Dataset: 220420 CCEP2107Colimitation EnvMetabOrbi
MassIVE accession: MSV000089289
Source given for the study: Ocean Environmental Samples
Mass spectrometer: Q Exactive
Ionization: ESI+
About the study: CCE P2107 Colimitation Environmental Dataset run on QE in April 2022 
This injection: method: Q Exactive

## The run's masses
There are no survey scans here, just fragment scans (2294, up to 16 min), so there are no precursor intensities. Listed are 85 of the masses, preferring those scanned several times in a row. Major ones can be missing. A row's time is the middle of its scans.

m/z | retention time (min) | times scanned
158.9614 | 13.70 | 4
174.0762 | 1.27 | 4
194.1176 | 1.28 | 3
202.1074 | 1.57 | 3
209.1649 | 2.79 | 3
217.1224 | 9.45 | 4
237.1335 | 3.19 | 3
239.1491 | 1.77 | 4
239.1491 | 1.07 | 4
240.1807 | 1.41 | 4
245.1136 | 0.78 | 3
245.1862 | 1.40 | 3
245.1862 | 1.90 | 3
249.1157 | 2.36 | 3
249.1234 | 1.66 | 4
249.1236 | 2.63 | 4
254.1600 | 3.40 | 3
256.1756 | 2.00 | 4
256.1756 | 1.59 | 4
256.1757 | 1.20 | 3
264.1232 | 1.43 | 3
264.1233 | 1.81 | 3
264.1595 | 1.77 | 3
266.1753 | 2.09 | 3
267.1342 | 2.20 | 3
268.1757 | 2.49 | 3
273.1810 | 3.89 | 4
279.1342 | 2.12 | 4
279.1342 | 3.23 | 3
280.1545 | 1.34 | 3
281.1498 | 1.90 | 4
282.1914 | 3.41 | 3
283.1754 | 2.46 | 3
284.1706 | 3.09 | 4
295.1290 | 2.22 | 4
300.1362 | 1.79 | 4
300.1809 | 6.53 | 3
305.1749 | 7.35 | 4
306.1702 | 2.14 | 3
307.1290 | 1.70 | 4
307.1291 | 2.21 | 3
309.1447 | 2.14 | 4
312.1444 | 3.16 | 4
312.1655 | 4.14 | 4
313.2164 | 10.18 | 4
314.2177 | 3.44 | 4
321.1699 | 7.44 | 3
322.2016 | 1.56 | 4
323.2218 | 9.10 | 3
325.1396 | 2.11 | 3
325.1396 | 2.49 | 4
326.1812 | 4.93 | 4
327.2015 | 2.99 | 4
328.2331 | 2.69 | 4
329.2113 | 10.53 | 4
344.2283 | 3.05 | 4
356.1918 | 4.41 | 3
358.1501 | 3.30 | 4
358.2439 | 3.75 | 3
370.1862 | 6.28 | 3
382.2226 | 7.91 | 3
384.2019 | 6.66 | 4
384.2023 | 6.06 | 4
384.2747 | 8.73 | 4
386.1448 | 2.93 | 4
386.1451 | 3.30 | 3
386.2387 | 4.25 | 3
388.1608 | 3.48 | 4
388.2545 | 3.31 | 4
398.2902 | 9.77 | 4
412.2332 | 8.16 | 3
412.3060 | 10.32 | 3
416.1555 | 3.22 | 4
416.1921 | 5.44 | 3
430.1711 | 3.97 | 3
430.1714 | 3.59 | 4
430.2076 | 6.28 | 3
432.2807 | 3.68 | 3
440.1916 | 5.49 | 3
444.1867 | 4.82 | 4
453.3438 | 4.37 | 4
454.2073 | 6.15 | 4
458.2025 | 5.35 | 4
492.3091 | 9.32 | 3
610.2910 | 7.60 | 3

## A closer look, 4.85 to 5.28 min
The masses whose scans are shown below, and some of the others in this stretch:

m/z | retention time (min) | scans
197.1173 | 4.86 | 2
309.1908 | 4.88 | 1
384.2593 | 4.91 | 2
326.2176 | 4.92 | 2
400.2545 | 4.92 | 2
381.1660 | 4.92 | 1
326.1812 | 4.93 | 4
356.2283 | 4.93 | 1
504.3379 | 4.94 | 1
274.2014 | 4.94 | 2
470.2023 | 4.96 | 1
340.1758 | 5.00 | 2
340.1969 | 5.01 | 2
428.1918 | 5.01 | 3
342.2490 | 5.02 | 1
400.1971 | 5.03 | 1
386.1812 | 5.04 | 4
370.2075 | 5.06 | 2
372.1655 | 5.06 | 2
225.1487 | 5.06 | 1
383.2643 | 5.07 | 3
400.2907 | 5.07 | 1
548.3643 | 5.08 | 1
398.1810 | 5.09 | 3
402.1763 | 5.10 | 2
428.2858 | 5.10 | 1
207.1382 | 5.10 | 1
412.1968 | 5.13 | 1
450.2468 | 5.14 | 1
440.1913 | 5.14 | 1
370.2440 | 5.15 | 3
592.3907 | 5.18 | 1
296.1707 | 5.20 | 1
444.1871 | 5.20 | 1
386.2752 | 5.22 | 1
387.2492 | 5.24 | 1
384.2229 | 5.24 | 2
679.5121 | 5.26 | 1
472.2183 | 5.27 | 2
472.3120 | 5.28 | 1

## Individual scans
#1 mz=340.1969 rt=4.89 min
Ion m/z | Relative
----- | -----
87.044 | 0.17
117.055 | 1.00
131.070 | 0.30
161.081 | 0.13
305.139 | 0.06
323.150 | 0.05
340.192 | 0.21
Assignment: Likely formula C14H26O8 ([M+NH4]+, ion C14H30NO8+). Confidence 0.83.
Structure candidates for C14H26O8 [M+NH4]+, most likely first: 9% COC(=O)CCOCCOCCOCCOCCC(=O)OC; 9% CCOC(=O)COCCOCCOCCOCC(=O)OCC; 4% COC(=O)CCOCCOCCOCCOCCOC(C)=O; 78% none of these
Peak assignments: 87.044: C4H7O2+; 117.055: C5H9O3+; 131.070: C6H11O3+; 161.081: C7H13O4+

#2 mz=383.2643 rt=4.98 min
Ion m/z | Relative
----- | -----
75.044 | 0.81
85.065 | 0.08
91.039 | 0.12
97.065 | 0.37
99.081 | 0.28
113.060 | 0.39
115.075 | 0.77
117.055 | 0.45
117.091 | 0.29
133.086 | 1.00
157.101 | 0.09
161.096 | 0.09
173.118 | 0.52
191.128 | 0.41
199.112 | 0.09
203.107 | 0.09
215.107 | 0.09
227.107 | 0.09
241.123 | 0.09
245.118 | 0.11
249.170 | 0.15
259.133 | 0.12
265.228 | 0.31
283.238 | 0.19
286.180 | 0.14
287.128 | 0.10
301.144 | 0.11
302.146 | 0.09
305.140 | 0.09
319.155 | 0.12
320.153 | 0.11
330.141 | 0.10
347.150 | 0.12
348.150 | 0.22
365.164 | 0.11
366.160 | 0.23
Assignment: Likely formula C18H38O8 ([M+H]+, ion C18H39O8+). Confidence 0.89.
Peak assignments: 75.044: C3H7O2+; 85.065: C5H9O+; 91.039: C3H7O3+; 97.065: C6H9O+; 99.081: C6H11O+; 113.060: C6H9O2+; 115.075: C6H11O2+; 117.055: C5H9O3+; 117.091: C6H13O2+; 133.086: C6H13O3+; 157.101: C12H13+; 161.096: C11H13O+; 173.118: C9H17O3+; 191.128: C9H19O4+; 199.112: C14H15O+; 203.107: C13H15O2+; 249.170: C12H25O5+

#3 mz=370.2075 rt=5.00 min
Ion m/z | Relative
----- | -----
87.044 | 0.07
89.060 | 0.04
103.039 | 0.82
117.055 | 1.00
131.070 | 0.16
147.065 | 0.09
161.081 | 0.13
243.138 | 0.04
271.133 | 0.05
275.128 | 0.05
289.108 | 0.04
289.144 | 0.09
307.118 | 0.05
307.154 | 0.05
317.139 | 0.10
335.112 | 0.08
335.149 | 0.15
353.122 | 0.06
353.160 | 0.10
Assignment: Likely formula C15H28O9 ([M+NH4]+, ion C15H32NO9+). Confidence 0.98. Class: Carboxylic acids and derivatives.
Peak assignments: 87.044: C4H7O2+; 89.060: C4H9O2+; 103.039: C4H7O3+; 117.055: C5H9O3+; 131.070: C6H11O3+; 147.065: C6H11O4+; 161.081: C7H13O4+

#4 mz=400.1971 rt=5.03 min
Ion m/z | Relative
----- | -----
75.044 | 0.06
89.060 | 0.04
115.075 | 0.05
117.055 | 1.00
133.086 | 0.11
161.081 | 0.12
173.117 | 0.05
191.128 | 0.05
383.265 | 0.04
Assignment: Likely formula C19H26O8 ([M+NH4]+, ion C19H30NO8+). Confidence 0.84.
Peak assignments: 75.044: C3H7O2+; 89.060: C4H9O2+; 115.075: C6H11O2+; 117.055: C5H9O3+; 133.086: C6H13O3+; 161.081: C7H13O4+; 173.117: C9H17O3+; 191.128: C9H19O4+

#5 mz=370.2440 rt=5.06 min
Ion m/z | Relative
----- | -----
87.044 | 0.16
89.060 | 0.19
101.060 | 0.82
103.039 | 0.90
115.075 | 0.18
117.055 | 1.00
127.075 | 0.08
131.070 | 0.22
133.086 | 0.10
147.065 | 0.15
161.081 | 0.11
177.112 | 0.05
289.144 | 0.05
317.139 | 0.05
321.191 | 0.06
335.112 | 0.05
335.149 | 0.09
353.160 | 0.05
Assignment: Likely formula C16H32O8 ([M+NH4]+, ion C16H36NO8+). Confidence 0.93. Class: Carboxylic acids and derivatives.
Peak assignments: 87.044: C4H7O2+; 89.060: C4H9O2+; 101.060: C5H9O2+; 103.039: C4H7O3+; 115.075: C6H11O2+; 117.055: C5H9O3+; 127.075: C7H11O2+; 131.070: C6H11O3+; 133.086: C6H13O3+; 147.065: C6H11O4+; 161.081: C7H13O4+; 177.112: C8H17O4+; 321.191: C15H29O7+

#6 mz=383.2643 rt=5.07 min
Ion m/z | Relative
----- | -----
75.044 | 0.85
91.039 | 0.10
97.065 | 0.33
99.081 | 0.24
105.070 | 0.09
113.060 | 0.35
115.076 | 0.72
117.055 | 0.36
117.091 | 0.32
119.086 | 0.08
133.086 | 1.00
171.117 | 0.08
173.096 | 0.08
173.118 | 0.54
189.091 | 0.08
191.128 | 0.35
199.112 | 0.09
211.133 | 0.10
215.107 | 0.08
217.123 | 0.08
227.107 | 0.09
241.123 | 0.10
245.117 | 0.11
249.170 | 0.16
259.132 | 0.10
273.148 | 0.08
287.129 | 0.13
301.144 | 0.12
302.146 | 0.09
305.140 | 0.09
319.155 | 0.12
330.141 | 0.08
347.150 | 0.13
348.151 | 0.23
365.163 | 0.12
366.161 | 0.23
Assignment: [M+H]+ of C18H38O8; a weak lead is CC(O)COC(C)COCC(COCC(C)OC(C)CO)OCC(C)O or something close to it. Confidence 0.50.
Peak assignments: 75.044: C3H7O2+; 91.039: C3H7O3+; 97.065: C6H9O+; 99.081: C6H11O+; 105.070: C8H9+; 113.060: C6H9O2+; 115.076: C6H11O2+; 117.055: C5H9O3+; 117.091: C6H13O2+; 119.086: C9H11+; 133.086: C6H13O3+; 171.117: C13H15+; 173.096: C12H13O+; 173.118: C9H17O3+; 189.091: C12H13O2+; 191.128: C9H19O4+; 199.112: C14H15O+; 249.170: C12H25O5+

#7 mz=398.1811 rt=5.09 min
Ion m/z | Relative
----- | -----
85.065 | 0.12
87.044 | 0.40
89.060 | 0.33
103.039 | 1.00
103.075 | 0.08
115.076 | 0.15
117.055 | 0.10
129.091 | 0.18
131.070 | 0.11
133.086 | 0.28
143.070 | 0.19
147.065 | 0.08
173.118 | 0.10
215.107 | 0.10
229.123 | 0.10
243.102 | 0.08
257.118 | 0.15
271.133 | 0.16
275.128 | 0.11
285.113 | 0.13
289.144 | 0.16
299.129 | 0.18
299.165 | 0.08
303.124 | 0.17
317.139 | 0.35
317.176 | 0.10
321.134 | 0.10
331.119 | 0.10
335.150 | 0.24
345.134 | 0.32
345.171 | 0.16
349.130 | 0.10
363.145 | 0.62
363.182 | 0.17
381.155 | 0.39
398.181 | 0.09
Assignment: Likely formula C19H24O8 ([M+NH4]+, ion C19H28NO8+). Confidence 0.99.
Peak assignments: 85.065: C5H9O+; 87.044: C4H7O2+; 89.060: C4H9O2+; 103.039: C4H7O3+; 103.075: C5H11O2+; 115.076: C6H11O2+; 117.055: C5H9O3+; 129.091: C7H13O2+; 131.070: C6H11O3+; 133.086: C6H13O3+; 143.070: C7H11O3+; 147.065: C6H11O4+; 173.118: C9H17O3+; 215.107: C14H15O2+; 229.123: C15H17O2+; 257.118: C16H17O3+; 271.133: C17H19O3+; 275.128: C16H19O4+; 285.113: C17H17O4+; 289.144: C17H21O4+; 299.129: C18H19O4+; 303.124: C17H19O5+; 317.139: C18H21O5+; 321.134: C17H21O6+ loss of C2H7NO2; 331.119: C18H19O6+; 335.150: C18H23O6+ loss of CH5NO2; 345.134: C19H21O6+ loss of 2 H2O + NH3; 363.145: C19H23O7+ loss of H2O + NH3; 381.155: C19H25O8+ loss of NH3; 398.181: C19H28NO8+ precursor

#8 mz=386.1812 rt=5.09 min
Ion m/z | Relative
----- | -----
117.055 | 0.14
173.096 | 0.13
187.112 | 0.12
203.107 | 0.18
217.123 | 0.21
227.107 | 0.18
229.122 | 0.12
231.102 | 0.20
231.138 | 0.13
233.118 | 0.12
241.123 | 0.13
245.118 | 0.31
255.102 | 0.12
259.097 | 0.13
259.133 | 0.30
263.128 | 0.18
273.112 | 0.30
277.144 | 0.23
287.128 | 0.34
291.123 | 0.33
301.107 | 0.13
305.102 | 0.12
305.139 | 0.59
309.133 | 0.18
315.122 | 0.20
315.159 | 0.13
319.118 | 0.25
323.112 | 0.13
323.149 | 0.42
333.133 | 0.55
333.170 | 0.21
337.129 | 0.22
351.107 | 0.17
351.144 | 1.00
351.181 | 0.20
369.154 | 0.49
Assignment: Likely formula C18H24O8 ([M+NH4]+, ion C18H28NO8+). Confidence 0.98.
Peak assignments: 117.055: C5H9O3+; 173.096: C12H13O+; 187.112: C13H15O+; 203.107: C13H15O2+; 217.123: C14H17O2+; 227.107: C15H15O2+; 229.122: C15H17O2+; 231.138: C15H19O2+; 233.118: C14H17O3+; 241.123: C16H17O2+; 245.118: C15H17O3+; 255.102: C16H15O3+; 259.097: C15H15O4+; 259.133: C16H19O3+; 263.128: C15H19O4+; 273.112: C16H17O4+; 277.144: C16H21O4+; 287.128: C17H19O4+; 291.123: C16H19O5+; 301.107: C17H17O5+; 305.102: C16H17O6+; 305.139: C17H21O5+; 309.133: C16H21O6+ loss of C2H7NO2; 315.122: C18H19O5+; 319.118: C17H19O6+; 323.112: C16H19O7+; 323.149: C17H23O6+ loss of CH5NO2; 333.133: C18H21O6+ loss of 2 H2O + NH3; 337.129: C17H21O7+; 351.144: C18H23O7+ loss of H2O + NH3; 369.154: C18H25O8+ loss of NH3

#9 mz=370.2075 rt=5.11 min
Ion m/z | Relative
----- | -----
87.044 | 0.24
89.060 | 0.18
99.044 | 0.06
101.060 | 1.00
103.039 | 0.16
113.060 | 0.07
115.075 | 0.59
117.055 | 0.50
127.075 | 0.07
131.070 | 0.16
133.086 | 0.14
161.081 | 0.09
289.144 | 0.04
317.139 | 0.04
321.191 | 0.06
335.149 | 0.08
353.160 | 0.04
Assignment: Likely formula C15H28O9 ([M+NH4]+, ion C15H32NO9+). Confidence 0.90.
Peak assignments: 87.044: C4H7O2+; 89.060: C4H9O2+; 99.044: C5H7O2+; 101.060: C5H9O2+; 103.039: C4H7O3+; 113.060: C6H9O2+; 115.075: C6H11O2+; 117.055: C5H9O3+; 127.075: C7H11O2+; 131.070: C6H11O3+; 133.086: C6H13O3+; 161.081: C7H13O4+

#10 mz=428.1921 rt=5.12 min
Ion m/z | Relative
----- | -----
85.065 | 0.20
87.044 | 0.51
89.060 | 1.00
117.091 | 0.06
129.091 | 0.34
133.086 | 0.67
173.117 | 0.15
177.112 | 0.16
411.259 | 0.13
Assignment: Likely formula C20H26O9 ([M+NH4]+, ion C20H30NO9+). Confidence 0.96.
Peak assignments: 85.065: C5H9O+; 87.044: C4H7O2+; 89.060: C4H9O2+; 117.091: C6H13O2+; 129.091: C7H13O2+; 133.086: C6H13O3+; 173.117: C9H17O3+; 177.112: C8H17O4+

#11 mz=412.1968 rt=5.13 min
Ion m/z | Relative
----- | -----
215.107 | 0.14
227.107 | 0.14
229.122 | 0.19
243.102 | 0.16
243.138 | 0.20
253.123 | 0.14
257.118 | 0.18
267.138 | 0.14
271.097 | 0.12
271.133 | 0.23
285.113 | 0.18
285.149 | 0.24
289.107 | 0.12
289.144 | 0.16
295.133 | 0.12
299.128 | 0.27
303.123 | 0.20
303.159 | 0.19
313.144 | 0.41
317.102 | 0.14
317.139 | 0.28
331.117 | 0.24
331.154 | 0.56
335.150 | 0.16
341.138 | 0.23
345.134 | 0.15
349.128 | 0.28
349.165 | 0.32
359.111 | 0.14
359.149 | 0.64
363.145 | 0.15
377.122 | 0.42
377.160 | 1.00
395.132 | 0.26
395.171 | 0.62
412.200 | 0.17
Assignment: Likely formula C20H26O8 ([M+NH4]+, ion C20H30NO8+). Confidence 0.98.
Peak assignments: 215.107: C14H15O2+; 229.122: C15H17O2+; 243.138: C16H19O2+; 253.123: C17H17O2+; 267.138: C18H19O2+; 271.133: C17H19O3+; 285.113: C17H17O4+; 285.149: C18H21O3+; 289.144: C17H21O4+; 295.133: C19H19O3+; 299.128: C18H19O4+; 303.123: C17H19O5+; 303.159: C18H23O4+; 313.144: C19H21O4+; 317.102: C17H17O6+; 317.139: C18H21O5+; 331.117: C18H19O6+; 331.154: C19H23O5+; 335.150: C18H23O6+ loss of C2H7NO2; 341.138: C20H21O5+; 345.134: C19H21O6+; 349.128: C18H21O7+; 349.165: C19H25O6+ loss of CH5NO2; 359.149: C20H23O6+ loss of 2 H2O + NH3; 363.145: C19H23O7+; 377.160: C20H25O7+ loss of H2O + NH3; 395.171: C20H27O8+ loss of NH3; 412.200: C20H30NO8+ precursor

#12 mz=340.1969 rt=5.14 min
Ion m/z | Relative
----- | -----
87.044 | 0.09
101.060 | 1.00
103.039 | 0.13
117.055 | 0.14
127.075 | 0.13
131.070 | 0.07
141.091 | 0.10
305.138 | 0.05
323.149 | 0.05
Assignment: Likely formula C14H26O8 ([M+NH4]+, ion C14H30NO8+). Confidence 0.90.
Peak assignments: 87.044: C4H7O2+; 101.060: C5H9O2+; 103.039: C4H7O3+; 117.055: C5H9O3+; 127.075: C7H11O2+; 131.070: C6H11O3+; 141.091: C8H13O2+

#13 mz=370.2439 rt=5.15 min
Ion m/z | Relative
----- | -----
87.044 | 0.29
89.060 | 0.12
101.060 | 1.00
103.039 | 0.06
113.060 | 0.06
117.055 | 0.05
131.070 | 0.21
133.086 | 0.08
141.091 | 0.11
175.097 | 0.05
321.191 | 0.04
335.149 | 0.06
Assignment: Likely formula C16H32O8 ([M+NH4]+, ion C16H36NO8+). Confidence 0.98.
Peak assignments: 87.044: C4H7O2+; 89.060: C4H9O2+; 101.060: C5H9O2+; 103.039: C4H7O3+; 113.060: C6H9O2+; 117.055: C5H9O3+; 131.070: C6H11O3+; 133.086: C6H13O3+; 141.091: C8H13O2+; 175.097: C8H15O4+; 321.191: C15H29O7+

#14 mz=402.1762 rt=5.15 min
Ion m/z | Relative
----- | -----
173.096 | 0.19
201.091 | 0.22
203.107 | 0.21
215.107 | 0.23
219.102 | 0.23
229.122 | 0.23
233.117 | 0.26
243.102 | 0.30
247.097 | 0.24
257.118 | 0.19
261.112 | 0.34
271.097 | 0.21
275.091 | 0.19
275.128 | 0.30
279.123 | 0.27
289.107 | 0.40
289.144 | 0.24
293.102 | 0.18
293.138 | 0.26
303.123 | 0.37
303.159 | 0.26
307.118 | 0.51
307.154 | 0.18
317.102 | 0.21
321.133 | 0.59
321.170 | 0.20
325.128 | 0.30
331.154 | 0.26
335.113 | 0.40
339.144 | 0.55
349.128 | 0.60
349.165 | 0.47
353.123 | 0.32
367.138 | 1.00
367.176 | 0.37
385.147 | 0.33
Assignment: Likely formula C18H24O9 ([M+NH4]+, ion C18H28NO9+). Confidence 0.99.
Peak assignments: 173.096: C12H13O+; 201.091: C13H13O2+; 203.107: C13H15O2+; 215.107: C14H15O2+; 219.102: C13H15O3+; 229.122: C15H17O2+; 233.117: C14H17O3+; 243.102: C15H15O3+; 257.118: C16H17O3+; 261.112: C15H17O4+; 271.097: C16H15O4+; 275.091: C15H15O5+; 275.128: C16H19O4+; 279.123: C15H19O5+; 289.107: C16H17O5+; 289.144: C17H21O4+; 293.102: C15H17O6+; 293.138: C16H21O5+; 303.123: C17H19O5+; 307.118: C16H19O6+; 307.154: C17H23O5+ loss of CH5NO4; 317.102: C17H17O6+; 321.133: C17H21O6+; 325.128: C16H21O7+ loss of C2H7NO2; 335.113: C17H19O7+; 339.144: C17H23O7+ loss of CH5NO2; 349.128: C18H21O7+ loss of 2 H2O + NH3; 353.123: C17H21O8+; 367.138: C18H23O8+ loss of H2O + NH3

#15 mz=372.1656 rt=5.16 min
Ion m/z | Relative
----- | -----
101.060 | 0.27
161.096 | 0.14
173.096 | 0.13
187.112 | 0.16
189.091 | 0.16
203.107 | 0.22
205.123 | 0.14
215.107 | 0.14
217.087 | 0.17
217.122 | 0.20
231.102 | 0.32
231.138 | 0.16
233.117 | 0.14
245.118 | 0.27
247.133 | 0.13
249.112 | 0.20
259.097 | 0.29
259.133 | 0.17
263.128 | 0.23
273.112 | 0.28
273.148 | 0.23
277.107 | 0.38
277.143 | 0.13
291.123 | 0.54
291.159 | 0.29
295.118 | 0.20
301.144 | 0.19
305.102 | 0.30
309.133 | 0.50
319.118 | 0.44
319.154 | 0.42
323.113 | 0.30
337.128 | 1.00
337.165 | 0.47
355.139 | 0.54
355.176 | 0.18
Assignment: Likely formula C17H22O8 ([M+NH4]+, ion C17H26NO8+). Confidence 0.94.
Peak assignments: 101.060: C5H9O2+; 161.096: C11H13O+; 173.096: C12H13O+; 187.112: C13H15O+; 189.091: C12H13O2+; 203.107: C13H15O2+; 205.123: C13H17O2+; 215.107: C14H15O2+; 217.122: C14H17O2+; 231.102: C14H15O3+; 231.138: C15H19O2+; 233.117: C14H17O3+; 245.118: C15H17O3+; 247.133: C15H19O3+; 249.112: C14H17O4+; 259.097: C15H15O4+; 259.133: C16H19O3+; 263.128: C15H19O4+; 273.112: C16H17O4+; 277.107: C15H17O5+; 277.143: C16H21O4+ loss of CH5NO4; 291.123: C16H19O5+; 295.118: C15H19O6+ loss of C2H7NO2; 305.102: C16H17O6+; 309.133: C16H21O6+ loss of CH5NO2; 319.118: C17H19O6+ loss of 2 H2O + NH3; 323.113: C16H19O7+; 337.128: C17H21O7+ loss of H2O + NH3; 355.139: C17H23O8+ loss of NH3

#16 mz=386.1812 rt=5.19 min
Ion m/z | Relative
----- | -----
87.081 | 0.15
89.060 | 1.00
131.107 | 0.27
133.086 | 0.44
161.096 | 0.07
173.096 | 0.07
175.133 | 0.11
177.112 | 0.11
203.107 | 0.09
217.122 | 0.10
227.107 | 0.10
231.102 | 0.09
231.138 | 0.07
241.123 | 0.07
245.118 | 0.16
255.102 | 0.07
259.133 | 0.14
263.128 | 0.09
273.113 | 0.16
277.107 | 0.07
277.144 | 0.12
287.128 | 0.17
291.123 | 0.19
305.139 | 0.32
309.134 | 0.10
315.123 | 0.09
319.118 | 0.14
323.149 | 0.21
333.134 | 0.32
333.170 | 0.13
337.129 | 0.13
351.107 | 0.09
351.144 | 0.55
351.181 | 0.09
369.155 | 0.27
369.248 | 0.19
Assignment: Likely formula C18H24O8 ([M+NH4]+, ion C18H28NO8+). Confidence 1.00.
Peak assignments: 87.081: C5H11O+; 89.060: C4H9O2+; 131.107: C7H15O2+; 133.086: C6H13O3+; 161.096: C11H13O+; 173.096: C12H13O+; 175.133: C9H19O3+; 177.112: C8H17O4+; 203.107: C13H15O2+; 217.122: C14H17O2+; 227.107: C15H15O2+; 231.138: C15H19O2+; 241.123: C16H17O2+; 245.118: C15H17O3+; 255.102: C16H15O3+; 259.133: C16H19O3+; 263.128: C15H19O4+; 273.113: C16H17O4+; 277.107: C15H17O5+; 277.144: C16H21O4+; 287.128: C17H19O4+; 291.123: C16H19O5+; 305.139: C17H21O5+; 309.134: C16H21O6+ loss of C2H7NO2; 315.123: C18H19O5+; 319.118: C17H19O6+; 323.149: C17H23O6+ loss of CH5NO2; 333.134: C18H21O6+ loss of 2 H2O + NH3; 337.129: C17H21O7+; 351.144: C18H23O7+ loss of H2O + NH3; 369.155: C18H25O8+ loss of NH3

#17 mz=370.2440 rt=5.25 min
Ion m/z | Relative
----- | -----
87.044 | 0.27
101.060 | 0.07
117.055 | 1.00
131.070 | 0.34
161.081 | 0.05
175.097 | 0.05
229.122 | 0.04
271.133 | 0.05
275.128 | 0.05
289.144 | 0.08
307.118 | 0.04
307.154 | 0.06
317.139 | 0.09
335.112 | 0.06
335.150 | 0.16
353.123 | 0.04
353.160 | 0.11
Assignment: Likely formula C16H32O8 ([M+NH4]+, ion C16H36NO8+). Confidence 0.97.
Structure candidates for C16H32O8 [M+NH4]+, most likely first: 14% COC(=O)COCCOCCOCCOCCOCCOC(C)C; 6% CCOC(=O)CCOCCOCCOCCOCCOCCOC; 80% none of these
Peak assignments: 87.044: C4H7O2+; 101.060: C5H9O2+; 117.055: C5H9O3+; 131.070: C6H11O3+; 161.081: C7H13O4+; 175.097: C8H15O4+

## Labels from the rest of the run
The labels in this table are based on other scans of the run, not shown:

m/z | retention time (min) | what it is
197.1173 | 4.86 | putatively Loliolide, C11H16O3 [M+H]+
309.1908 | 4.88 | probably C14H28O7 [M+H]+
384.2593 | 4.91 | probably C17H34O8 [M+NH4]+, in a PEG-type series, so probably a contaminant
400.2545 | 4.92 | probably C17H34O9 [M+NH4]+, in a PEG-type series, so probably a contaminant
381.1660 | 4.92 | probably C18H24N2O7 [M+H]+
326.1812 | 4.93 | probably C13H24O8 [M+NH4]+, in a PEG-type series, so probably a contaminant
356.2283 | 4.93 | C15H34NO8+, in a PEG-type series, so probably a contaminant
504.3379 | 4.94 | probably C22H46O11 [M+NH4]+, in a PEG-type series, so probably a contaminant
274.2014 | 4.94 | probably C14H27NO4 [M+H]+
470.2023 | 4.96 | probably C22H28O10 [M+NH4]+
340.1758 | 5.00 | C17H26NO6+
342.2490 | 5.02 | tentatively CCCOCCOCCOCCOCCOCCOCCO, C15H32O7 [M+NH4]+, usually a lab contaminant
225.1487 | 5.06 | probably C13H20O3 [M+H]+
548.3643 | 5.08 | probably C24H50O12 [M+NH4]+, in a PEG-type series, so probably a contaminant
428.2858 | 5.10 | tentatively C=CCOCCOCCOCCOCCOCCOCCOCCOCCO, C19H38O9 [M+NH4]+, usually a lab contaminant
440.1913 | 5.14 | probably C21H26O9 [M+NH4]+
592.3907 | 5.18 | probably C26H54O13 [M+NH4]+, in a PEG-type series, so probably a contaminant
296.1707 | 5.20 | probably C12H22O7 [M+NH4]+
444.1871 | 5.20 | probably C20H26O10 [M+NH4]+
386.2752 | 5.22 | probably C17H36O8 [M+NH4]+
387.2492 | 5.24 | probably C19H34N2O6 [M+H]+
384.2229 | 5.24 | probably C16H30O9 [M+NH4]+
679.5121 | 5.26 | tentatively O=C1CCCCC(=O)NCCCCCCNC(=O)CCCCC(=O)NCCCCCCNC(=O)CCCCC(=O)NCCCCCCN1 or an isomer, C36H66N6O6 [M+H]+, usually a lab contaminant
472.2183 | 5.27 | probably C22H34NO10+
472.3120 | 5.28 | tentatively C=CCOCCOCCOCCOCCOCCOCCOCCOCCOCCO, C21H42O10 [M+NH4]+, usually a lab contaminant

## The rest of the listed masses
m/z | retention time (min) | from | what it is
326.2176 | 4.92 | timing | probably [M+NH4]+ of the molecule that gives 309.1908 (C14H28O7)
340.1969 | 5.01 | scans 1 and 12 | probably C14H26O8 [M+NH4]+
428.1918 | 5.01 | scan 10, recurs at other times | probably C20H26O9 [M+NH4]+ (perhaps background, or a peak's tail)
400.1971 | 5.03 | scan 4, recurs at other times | probably C19H26O8 [M+NH4]+ (perhaps background, or a peak's tail)
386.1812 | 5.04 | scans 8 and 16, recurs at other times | probably C18H24O8 [M+NH4]+ (perhaps background, or a peak's tail)
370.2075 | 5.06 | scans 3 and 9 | probably C15H28O9 [M+NH4]+, in a PEG-type series, so probably a contaminant
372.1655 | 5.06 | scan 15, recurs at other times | probably C17H22O8 [M+NH4]+ (perhaps background, or a peak's tail)
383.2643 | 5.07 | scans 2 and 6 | tentatively CC(O)COC(C)COCC(COCC(C)OC(C)CO)OCC(C)O or an isomer, C18H38O8 [M+H]+, usually a lab contaminant
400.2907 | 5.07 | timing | probably [M+NH4]+ of the molecule that gives 383.2643 (tentatively CC(O)COC(C)COCC(COCC(C)OC(C)CO)OCC(C)O or an isomer), usually a lab contaminant
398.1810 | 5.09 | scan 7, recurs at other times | probably C19H24O8 [M+NH4]+ (perhaps background, or a peak's tail)
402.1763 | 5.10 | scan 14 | probably C18H24O9 [M+NH4]+
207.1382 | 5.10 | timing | probably [M+H-H2O]+ of the molecule that gives 225.1487 (C13H20O3)
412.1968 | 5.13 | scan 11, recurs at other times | probably C20H26O8 [M+NH4]+ (perhaps background, or a peak's tail)
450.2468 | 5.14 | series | likely an ethoxylated polymer, one of a series 44.026 Da apart in neutral mass
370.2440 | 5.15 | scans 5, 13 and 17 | probably C16H32O8 [M+NH4]+, in a PEG-type series, so probably a contaminant

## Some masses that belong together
- At 4.88 min, 2 masses probably come from one molecule, C14H28O7: 309.1908 [M+H]+ and 326.2176 [M+NH4]+.
- At 5.06 min, 2 masses probably come from one molecule, C13H20O3: 225.1487 [M+H]+ and 207.1382 [M+H-H2O]+.
- At 5.07 min, 2 masses probably come from one molecule, tentatively CC(O)COC(C)COCC(COCC(C)OC(C)CO)OCC(C)O or an isomer (C18H38O8), usually a lab contaminant: 383.2643 [M+H]+ and 400.2907 [M+NH4]+.